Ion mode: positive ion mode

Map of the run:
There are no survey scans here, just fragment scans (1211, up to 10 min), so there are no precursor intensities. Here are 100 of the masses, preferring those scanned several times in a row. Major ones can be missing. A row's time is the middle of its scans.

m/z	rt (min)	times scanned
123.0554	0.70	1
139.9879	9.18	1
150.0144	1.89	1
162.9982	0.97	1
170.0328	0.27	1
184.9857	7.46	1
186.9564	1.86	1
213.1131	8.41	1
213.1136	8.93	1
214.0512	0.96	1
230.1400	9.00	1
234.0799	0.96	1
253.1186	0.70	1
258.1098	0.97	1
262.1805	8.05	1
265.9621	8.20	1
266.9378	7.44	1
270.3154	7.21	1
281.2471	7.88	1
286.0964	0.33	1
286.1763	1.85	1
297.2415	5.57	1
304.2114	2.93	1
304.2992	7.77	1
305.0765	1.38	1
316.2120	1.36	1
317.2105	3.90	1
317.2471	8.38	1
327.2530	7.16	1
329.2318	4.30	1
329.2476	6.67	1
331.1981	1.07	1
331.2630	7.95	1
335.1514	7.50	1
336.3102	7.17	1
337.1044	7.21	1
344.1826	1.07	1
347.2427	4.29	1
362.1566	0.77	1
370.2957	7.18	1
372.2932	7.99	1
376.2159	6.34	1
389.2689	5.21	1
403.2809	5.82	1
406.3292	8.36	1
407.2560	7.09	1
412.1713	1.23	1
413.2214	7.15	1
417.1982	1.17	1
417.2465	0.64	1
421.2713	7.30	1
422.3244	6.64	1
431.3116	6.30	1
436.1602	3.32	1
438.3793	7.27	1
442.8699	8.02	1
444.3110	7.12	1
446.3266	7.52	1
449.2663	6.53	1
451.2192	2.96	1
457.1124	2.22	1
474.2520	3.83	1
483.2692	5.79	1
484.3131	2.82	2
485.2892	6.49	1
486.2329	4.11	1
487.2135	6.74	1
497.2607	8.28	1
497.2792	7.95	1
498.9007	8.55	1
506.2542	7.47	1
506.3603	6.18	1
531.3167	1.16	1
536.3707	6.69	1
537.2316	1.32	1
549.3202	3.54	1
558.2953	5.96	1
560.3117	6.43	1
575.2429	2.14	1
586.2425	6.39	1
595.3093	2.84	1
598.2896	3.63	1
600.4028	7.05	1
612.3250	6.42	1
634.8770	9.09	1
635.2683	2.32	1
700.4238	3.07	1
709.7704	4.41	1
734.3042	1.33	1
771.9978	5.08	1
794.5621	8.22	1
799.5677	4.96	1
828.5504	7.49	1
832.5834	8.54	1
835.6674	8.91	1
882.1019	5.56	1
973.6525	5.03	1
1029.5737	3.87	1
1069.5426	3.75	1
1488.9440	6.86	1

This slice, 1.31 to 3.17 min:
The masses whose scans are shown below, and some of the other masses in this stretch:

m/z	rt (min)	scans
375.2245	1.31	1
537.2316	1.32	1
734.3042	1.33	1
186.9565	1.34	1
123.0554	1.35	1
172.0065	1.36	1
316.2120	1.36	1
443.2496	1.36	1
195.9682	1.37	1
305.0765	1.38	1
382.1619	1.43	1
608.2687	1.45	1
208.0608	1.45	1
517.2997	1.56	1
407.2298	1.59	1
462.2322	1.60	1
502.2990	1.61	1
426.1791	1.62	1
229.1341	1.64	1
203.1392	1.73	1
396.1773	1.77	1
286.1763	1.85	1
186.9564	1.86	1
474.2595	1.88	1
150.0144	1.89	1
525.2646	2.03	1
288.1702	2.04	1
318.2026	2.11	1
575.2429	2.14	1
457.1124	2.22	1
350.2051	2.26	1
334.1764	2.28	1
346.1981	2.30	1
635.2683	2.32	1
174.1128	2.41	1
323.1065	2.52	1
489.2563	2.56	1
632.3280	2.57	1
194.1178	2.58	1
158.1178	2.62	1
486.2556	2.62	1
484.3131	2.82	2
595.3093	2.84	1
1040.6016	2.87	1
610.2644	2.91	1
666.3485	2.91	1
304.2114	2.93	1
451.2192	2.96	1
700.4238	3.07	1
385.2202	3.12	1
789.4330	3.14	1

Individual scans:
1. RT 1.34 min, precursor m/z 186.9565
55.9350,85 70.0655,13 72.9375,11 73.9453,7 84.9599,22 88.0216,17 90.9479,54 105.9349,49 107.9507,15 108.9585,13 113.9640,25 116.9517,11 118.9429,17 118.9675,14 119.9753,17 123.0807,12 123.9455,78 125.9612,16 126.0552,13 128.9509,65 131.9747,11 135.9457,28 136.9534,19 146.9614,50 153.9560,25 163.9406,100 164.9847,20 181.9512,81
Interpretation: Reads as inorganic or metal-containing ion.

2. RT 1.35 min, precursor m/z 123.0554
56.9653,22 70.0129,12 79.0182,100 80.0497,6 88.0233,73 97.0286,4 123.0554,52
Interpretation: Likely formula C6H6N2O ([M+H]+, ion C6H7N2O+).

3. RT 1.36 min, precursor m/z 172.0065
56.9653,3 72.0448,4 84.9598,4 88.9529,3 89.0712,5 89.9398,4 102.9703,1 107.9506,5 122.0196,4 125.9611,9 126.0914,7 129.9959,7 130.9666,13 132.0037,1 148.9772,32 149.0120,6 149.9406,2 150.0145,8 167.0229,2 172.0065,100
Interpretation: Reads as inorganic or metal-containing ion. A better scan would help confirm this.

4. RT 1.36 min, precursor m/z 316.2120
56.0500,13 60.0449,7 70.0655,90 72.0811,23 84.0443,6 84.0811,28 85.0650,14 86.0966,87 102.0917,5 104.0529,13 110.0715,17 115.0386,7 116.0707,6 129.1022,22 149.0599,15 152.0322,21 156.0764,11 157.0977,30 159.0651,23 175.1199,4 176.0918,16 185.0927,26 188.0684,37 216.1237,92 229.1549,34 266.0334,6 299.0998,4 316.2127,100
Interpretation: Likely formula C16H29NO5 ([M+H]+, ion C16H30NO5+).
Possible structures for C16H29NO5 [M+H]+ (probability): 38% COC(=O)CCC(=O)OCCN1C(C)(C)CC(O)CC1(C)C; 13% C=C(CC(=O)OC)OOCCN1C(C)(C)CC(O)CC1(C)C; 4% CC1(C)CC(O)CC(C)(C)N1CCOC(=O)CCCC(=O)O (in silico); 45% something else
Peak formulas, by exact mass: 56.0500: C3H6N+; 60.0449: C2H6NO+; 70.0655: C4H8N+; 72.0811: C4H10N+; 84.0443: C4H6NO+; 84.0811: C5H10N+; 85.0650: C5H9O+; 86.0966: C5H12N+; 102.0917: C5H12NO+; 115.0386: C5H7O3+; 116.0707: C5H10NO2+; 149.0599: C9H9O2+; 159.0651: C7H11O4+; 176.0918: C7H14NO4+; 216.1237: C10H18NO4+; 316.2127: C16H30NO5+ (precursor)

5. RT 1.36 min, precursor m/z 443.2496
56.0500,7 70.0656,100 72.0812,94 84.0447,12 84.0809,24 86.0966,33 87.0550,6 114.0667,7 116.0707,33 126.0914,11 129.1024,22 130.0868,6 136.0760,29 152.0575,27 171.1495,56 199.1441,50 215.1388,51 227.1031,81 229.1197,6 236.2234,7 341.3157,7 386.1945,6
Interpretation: Likely formula C20H34N4O7 ([M+H]+, ion C20H35N4O7+). Class: Carboxylic acids and derivatives.
Possible structures for C20H34N4O7 [M+H]+ (probability): 18% CC(C)C(N)C(=O)NC(C(=O)NC(CCC(=O)O)C(=O)N1CCCC1C(=O)O)C(C)C (in silico); 82% something else
Peak formulas, by exact mass: 56.0500: C3H6N+; 70.0656: C4H8N+; 72.0812: C4H10N+; 84.0447: C4H6NO+; 84.0809: C5H10N+; 86.0966: C5H12N+; 87.0550: C3H7N2O+; 114.0667: C4H8N3O+; 116.0707: C5H10NO2+; 126.0914: C7H12NO+; 129.1024: C6H13N2O+; 130.0868: C6H12NO2+; 136.0760: C8H10NO+; 152.0575: C7H8N2O2+•; 171.1495: C9H19N2O+; 199.1441: C10H19N2O2+; 215.1388: C10H19N2O3+; 227.1031: C10H15N2O4+

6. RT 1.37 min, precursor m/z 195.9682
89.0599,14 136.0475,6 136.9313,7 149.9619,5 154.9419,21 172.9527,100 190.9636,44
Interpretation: Reads as inorganic or metal-containing ion.

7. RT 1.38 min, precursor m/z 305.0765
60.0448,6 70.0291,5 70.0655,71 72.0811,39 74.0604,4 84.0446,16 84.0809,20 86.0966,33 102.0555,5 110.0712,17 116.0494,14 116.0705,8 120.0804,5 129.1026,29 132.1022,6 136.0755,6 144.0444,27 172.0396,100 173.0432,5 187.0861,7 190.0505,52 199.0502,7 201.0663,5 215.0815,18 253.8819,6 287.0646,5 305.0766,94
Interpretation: Likely formula C14H12N2O6 ([M+H]+, ion C14H13N2O6+). Class: Carboxylic acids and derivatives.
Possible structures for C14H12N2O6 [M+H]+ (probability): 11% 2-(2-oxo-1,2-dihydroquinoline-4-carboxamido)succinic acid, O=C(O)CC(NC(=O)c1cc(O)nc2ccccc12)C(=O)O; 10% N#CC(=Cc1ccc(O)cc1)C(=O)NC(CC(=O)O)C(=O)O (in silico); 79% something else
Peak formulas, by exact mass: 60.0448: C2H6NO+; 70.0291: C3H4NO+; 70.0655: C4H8N+; 84.0446: C4H6NO+; 102.0555: C4H8NO2+; 116.0494: C8H6N+; 120.0804: C8H10N+; 136.0755: C8H10NO+; 144.0444: C9H6NO+; 172.0396: C10H6NO2+; 187.0861: C11H11N2O+; 190.0505: C10H8NO3+; 199.0502: C11H7N2O2+; 201.0663: C11H9N2O2+; 215.0815: C12H11N2O2+ (loss of C2H2O4); 305.0766: C14H13N2O6+ (precursor)

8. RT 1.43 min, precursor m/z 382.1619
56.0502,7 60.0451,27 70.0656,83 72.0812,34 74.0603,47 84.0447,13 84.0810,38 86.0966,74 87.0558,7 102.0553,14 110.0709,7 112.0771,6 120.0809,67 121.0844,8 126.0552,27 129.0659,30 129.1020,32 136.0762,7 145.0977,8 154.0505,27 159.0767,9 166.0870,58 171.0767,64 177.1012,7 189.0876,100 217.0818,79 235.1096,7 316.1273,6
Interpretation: Likely formula C17H23N3O7 ([M+H]+, ion C17H24N3O7+).
Possible structures for C17H23N3O7 [M+H]+ (probability): 9% Asp-Thr-Phe, CC(O)C(NC(=O)C(N)CC(=O)O)C(=O)NC(Cc1ccccc1)C(=O)O; 7% Ser-Glu-Phe, NC(CO)C(=O)NC(CCC(=O)O)C(=O)NC(Cc1ccccc1)C(=O)O; 4% Glu-Ser-Phe, NC(CCC(=O)O)C(=O)NC(CO)C(=O)NC(Cc1ccccc1)C(=O)O; 80% something else
Peak formulas, by exact mass: 56.0502: C3H6N+; 60.0451: C2H6NO+; 70.0656: C4H8N+; 72.0812: C4H10N+; 74.0603: C3H8NO+; 84.0447: C4H6NO+; 84.0810: C5H10N+; 86.0966: C5H12N+; 87.0558: C3H7N2O+; 102.0553: C4H8NO2+; 110.0709: C5H8N3+; 120.0809: C8H10N+; 126.0552: C6H8NO2+; 129.0659: C5H9N2O2+; 129.1020: C6H13N2O+; 136.0762: C8H10NO+; 145.0977: C6H13N2O2+; 154.0505: C7H8NO3+; 159.0767: C6H11N2O3+; 166.0870: C9H12NO2+; 171.0767: C7H11N2O3+; 189.0876: C7H13N2O4+; 217.0818: C8H13N2O5+

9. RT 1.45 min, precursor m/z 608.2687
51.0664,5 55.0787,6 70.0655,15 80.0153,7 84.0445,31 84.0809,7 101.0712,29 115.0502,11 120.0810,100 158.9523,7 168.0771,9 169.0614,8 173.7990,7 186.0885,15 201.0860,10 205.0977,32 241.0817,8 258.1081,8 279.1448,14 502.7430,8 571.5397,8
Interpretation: Fragments with one fitting formula: 120.0810 C8H10N+, 115.0502 C4H7N2O2+, 101.0712 C4H9N2O+, 84.0809 C5H10N+, 84.0445 C4H6NO+, 70.0655 C4H8N+.

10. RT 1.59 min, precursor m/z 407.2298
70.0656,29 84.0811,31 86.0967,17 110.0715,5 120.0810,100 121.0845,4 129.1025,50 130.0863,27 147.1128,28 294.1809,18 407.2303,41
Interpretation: Likely formula C20H30N4O5 ([M+H]+, ion C20H31N4O5+). Class: Polypeptides.
Possible structures for C20H30N4O5 [M+H]+ (probability): 22% CC(=O)NC(C)C(=O)NC(Cc1ccccc1)C(=O)NC(CCCCN)C(=O)O (in silico); 78% something else
Peak formulas, by exact mass: 70.0656: C4H8N+; 84.0811: C5H10N+; 86.0967: C5H12N+; 110.0715: C5H8N3+; 120.0810: C8H10N+; 129.1025: C6H13N2O+; 130.0863: C6H12NO2+; 147.1128: C6H15N2O2+; 294.1809: C15H24N3O3+; 407.2303: C20H31N4O5+ (precursor)

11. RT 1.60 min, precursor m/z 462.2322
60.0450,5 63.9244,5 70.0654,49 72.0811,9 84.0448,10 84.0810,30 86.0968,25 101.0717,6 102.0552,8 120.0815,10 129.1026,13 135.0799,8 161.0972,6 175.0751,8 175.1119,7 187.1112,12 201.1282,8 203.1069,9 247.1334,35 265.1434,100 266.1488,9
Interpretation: Composition C21H36NO10+; not identified further. Class: Prenol lipids.
Peak formulas, by exact mass: 135.0799: C9H11O+; 161.0972: C11H13O+; 175.0751: C11H11O2+; 175.1119: C12H15O+; 187.1112: C13H15O+; 201.1282: C14H17O+; 203.1069: C13H15O2+; 247.1334: C15H19O3+; 265.1434: C15H21O4+

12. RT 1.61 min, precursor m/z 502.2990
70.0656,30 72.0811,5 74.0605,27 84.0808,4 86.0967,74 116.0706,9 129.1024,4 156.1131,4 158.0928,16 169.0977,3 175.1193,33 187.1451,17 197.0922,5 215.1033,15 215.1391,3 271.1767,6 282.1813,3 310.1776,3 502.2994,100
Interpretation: Likely formula C21H39N7O7 ([M+H]+, ion C21H40N7O7+). Class: Carboxylic acids and derivatives.
Peak formulas, by exact mass: 70.0656: C4H8N+; 72.0811: C4H10N+; 74.0605: C3H8NO+; 84.0808: C5H10N+; 86.0967: C5H12N+; 116.0706: C5H10NO2+; 129.1024: C6H13N2O+; 156.1131: C7H14N3O+; 158.0928: C6H12N3O2+; 169.0977: C8H13N2O2+; 175.1193: C6H15N4O2+; 187.1451: C9H19N2O2+; 197.0922: C9H13N2O3+; 215.1391: C10H19N2O3+; 271.1767: C12H23N4O3+; 282.1813: C14H24N3O3+; 502.2994: C21H40N7O7+ (precursor)

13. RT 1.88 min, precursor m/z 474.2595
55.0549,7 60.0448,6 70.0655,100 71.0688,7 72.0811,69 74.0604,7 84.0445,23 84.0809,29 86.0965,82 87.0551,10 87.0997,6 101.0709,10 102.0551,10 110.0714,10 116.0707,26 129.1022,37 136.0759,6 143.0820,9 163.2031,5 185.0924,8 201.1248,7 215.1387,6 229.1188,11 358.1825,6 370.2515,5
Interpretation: Fragments with one fitting formula: 143.0820 C6H11N2O2+, 136.0759 C8H10NO+, 129.1022 C6H13N2O+, 116.0707 C5H10NO2+, 110.0714 C5H8N3+, 102.0551 C4H8NO2+, 101.0709 C4H9N2O+, 87.0551 C3H7N2O+, 86.0965 C5H12N+, 84.0809 C5H10N+, 84.0445 C4H6NO+, 74.0604 C3H8NO+, 72.0811 C4H10N+, 70.0655 C4H8N+, 60.0448 C2H6NO+, 55.0549 C4H7+. Tentative formulas, best first: C25H36N3O6+ 0.42.

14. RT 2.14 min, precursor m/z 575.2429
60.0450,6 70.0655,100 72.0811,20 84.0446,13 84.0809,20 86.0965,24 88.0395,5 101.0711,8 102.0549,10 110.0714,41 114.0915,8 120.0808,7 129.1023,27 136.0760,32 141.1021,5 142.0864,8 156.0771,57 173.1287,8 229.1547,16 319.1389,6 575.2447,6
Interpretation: Likely formula C26H34N6O9 ([M+H]+, ion C26H35N6O9+). Class: Polypeptides. A better scan would help confirm this.
Peak formulas, by exact mass: 60.0450: C2H6NO+; 70.0655: C4H8N+; 72.0811: C4H10N+; 84.0446: C4H6NO+; 84.0809: C5H10N+; 86.0965: C5H12N+; 88.0395: C3H6NO2+; 101.0711: C4H9N2O+; 102.0549: C4H8NO2+; 110.0714: C5H8N3+; 114.0915: C6H12NO+; 120.0808: C8H10N+; 129.1023: C6H13N2O+; 136.0760: C8H10NO+; 141.1021: C7H13N2O+; 142.0864: C7H12NO2+; 156.0771: C6H10N3O2+; 173.1287: C8H17N2O2+; 229.1547: C11H21N2O3+; 575.2447: C26H35N6O9+ (precursor)

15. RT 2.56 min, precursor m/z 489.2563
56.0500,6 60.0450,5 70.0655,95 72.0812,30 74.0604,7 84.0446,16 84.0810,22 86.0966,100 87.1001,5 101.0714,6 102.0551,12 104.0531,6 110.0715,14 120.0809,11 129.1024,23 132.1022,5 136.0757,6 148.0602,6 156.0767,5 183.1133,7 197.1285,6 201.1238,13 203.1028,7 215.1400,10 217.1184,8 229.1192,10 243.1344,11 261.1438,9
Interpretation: Likely formula C21H36N4O9 ([M+H]+, ion C21H37N4O9+). Class: Polypeptides. A better scan would help confirm this.
Peak formulas, by exact mass: 56.0500: C3H6N+; 60.0450: C2H6NO+; 70.0655: C4H8N+; 72.0812: C4H10N+; 74.0604: C3H8NO+; 84.0446: C4H6NO+; 84.0810: C5H10N+; 86.0966: C5H12N+; 101.0714: C4H9N2O+; 102.0551: C4H8NO2+; 110.0715: C5H8N3+; 120.0809: C8H10N+; 129.1024: C6H13N2O+; 132.1022: C6H14NO2+; 136.0757: C8H10NO+; 148.0602: C5H10NO4+; 156.0767: C6H10N3O2+; 183.1133: C9H15N2O2+; 197.1285: C10H17N2O2+; 201.1238: C9H17N2O3+; 203.1028: C8H15N2O4+; 215.1400: C10H19N2O3+; 217.1184: C9H17N2O4+; 229.1192: C10H17N2O4+; 243.1344: C11H19N2O4+; 261.1438: C11H21N2O5+

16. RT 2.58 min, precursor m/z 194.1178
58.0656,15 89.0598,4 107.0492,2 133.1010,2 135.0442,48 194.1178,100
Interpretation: [M]+ of C11H16NO2; best candidate, uncertain: (4-carboxyphenyl)methyl-trimethylazanium, C[N+](C)(C)Cc1ccc(C(=O)O)cc1.
Possible structures for C11H16NO2 [M]+ (probability): 57% (4-carboxyphenyl)methyl-trimethylazanium, C[N+](C)(C)Cc1ccc(C(=O)O)cc1; 6% (3-carboxyphenyl)methyl-trimethylazanium, C[N+](C)(C)Cc1cccc(C(=O)O)c1; 37% something else
Peak formulas, by exact mass: 58.0656: C3H8N+; 107.0492: C7H7O+ (loss of C4H9NO); 133.1010: C10H13+ (loss of CH3NO2); 135.0442: C8H7O2+ (loss of C3H9N); 194.1178: C11H16NO2+ (precursor)

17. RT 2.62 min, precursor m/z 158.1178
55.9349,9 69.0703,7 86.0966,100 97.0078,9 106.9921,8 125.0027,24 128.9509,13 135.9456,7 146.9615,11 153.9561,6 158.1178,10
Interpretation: Likely formula C8H15NO2 ([M+H]+, ion C8H16NO2+). A better scan would help confirm this.
Peak formulas, by exact mass: 69.0703: C5H9+ (loss of C3H7NO2); 86.0966: C5H12N+ (loss of C3H4O2); 158.1178: C8H16NO2+ (precursor)

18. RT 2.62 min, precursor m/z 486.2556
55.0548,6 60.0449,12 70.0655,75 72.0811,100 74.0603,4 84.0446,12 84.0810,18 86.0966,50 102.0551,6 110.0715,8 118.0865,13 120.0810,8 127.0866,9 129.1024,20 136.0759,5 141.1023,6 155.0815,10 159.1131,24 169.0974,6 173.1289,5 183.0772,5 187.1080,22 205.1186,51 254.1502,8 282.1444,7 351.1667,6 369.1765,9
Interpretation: Ion formula probably C21H36N5O8+. This spectrum alone may not be enough to confirm it.
Peak formulas, by exact mass: 55.0548: C4H7+; 60.0449: C2H6NO+; 70.0655: C4H8N+; 72.0811: C4H10N+; 74.0603: C3H8NO+; 84.0446: C4H6NO+; 84.0810: C5H10N+; 86.0966: C5H12N+; 102.0551: C4H8NO2+; 110.0715: C5H8N3+; 118.0865: C5H12NO2+; 120.0810: C8H10N+; 127.0866: C6H11N2O+; 129.1024: C6H13N2O+; 136.0759: C8H10NO+; 141.1023: C7H13N2O+; 155.0815: C7H11N2O2+; 159.1131: C7H15N2O2+; 169.0974: C8H13N2O2+; 173.1289: C8H17N2O2+; 183.0772: C8H11N2O3+; 187.1080: C8H15N2O3+; 205.1186: C8H17N2O4+; 254.1502: C12H20N3O3+; 282.1444: C13H20N3O4+; 351.1667: C16H23N4O5+; 369.1765: C16H25N4O6+

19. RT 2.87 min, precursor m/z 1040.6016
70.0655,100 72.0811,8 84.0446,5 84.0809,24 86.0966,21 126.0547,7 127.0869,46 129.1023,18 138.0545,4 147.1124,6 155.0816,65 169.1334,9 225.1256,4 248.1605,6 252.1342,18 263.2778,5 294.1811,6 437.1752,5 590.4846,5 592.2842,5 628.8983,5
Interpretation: Fragments with one fitting formula: 155.0816 C7H11N2O2+, 147.1124 C6H15N2O2+, 129.1023 C6H13N2O+, 127.0869 C6H11N2O+, 86.0966 C5H12N+, 84.0809 C5H10N+, 72.0811 C4H10N+, 70.0655 C4H8N+.

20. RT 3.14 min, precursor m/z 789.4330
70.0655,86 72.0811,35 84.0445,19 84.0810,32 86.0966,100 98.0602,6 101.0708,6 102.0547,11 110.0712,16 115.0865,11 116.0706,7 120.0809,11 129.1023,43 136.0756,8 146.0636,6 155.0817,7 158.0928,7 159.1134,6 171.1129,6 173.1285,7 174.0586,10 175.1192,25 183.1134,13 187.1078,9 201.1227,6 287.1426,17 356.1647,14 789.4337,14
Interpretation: Ion formula probably C33H61N10O10S+.
Peak formulas, by exact mass: 70.0655: C4H8N+; 72.0811: C4H10N+; 84.0445: C4H6NO+; 84.0810: C5H10N+; 86.0966: C5H12N+; 98.0602: C5H8NO+; 101.0708: C4H9N2O+; 102.0547: C4H8NO2+; 110.0712: C5H8N3+; 115.0865: C5H11N2O+; 116.0706: C5H10NO2+; 120.0809: C8H10N+; 129.1023: C6H13N2O+; 136.0756: C8H10NO+; 146.0636: C6H12NOS+; 155.0817: C7H11N2O2+; 158.0928: C6H12N3O2+; 159.1134: C7H15N2O2+; 171.1129: C8H15N2O2+; 173.1285: C8H17N2O2+; 174.0586: C7H12NO2S+; 175.1192: C6H15N4O2+; 187.1078: C8H15N2O3+; 201.1227: C9H17N2O3+; 789.4337: C33H61N10O10S+ (precursor)

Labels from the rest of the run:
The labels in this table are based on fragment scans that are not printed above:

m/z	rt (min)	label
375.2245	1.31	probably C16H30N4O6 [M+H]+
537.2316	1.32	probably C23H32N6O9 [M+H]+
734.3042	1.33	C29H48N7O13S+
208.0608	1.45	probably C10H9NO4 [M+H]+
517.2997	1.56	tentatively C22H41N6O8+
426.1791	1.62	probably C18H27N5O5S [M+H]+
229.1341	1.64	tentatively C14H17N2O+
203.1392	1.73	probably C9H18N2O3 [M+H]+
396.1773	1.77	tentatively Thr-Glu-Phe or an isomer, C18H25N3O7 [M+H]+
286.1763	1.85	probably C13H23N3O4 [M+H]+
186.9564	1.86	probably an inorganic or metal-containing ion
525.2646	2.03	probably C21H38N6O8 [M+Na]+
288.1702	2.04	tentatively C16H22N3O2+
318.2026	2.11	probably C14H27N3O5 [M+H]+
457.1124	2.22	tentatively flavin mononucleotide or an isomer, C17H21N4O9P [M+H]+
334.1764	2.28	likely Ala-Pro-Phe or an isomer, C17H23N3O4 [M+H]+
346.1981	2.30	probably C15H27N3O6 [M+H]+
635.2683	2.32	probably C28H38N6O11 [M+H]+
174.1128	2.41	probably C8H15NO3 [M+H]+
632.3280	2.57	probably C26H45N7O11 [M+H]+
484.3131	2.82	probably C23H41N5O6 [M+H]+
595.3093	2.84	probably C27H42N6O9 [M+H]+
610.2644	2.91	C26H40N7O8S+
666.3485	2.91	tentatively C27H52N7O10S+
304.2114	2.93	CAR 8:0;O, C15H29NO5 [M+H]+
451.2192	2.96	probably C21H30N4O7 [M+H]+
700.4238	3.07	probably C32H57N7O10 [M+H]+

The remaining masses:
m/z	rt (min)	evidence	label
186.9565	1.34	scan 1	probably an inorganic or metal-containing ion
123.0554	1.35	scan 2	probably C6H6N2O [M+H]+
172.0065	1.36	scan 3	probably an inorganic or metal-containing ion
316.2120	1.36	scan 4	probably C16H29NO5 [M+H]+
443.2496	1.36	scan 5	probably C20H34N4O7 [M+H]+
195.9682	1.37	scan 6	probably an inorganic or metal-containing ion
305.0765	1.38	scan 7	probably C14H12N2O6 [M+H]+
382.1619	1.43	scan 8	probably C17H23N3O7 [M+H]+
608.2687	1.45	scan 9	unknown
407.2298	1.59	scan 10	probably C20H30N4O5 [M+H]+
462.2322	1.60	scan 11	C21H36NO10+
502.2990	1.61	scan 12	probably C21H39N7O7 [M+H]+
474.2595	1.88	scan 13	unknown
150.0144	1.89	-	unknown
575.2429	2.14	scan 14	probably C26H34N6O9 [M+H]+
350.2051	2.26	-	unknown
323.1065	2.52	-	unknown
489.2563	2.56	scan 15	probably C21H36N4O9 [M+H]+
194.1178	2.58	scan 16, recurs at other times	tentatively (4-carboxyphenyl)methyl-trimethylazanium, C11H16NO2 [M]+, usually a lab contaminant (perhaps background, or a peak's tail)
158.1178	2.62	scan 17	probably C8H15NO2 [M+H]+
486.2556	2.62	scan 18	tentatively C21H36N5O8+
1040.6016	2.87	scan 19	unknown
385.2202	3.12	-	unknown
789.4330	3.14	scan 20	tentatively C33H61N10O10S+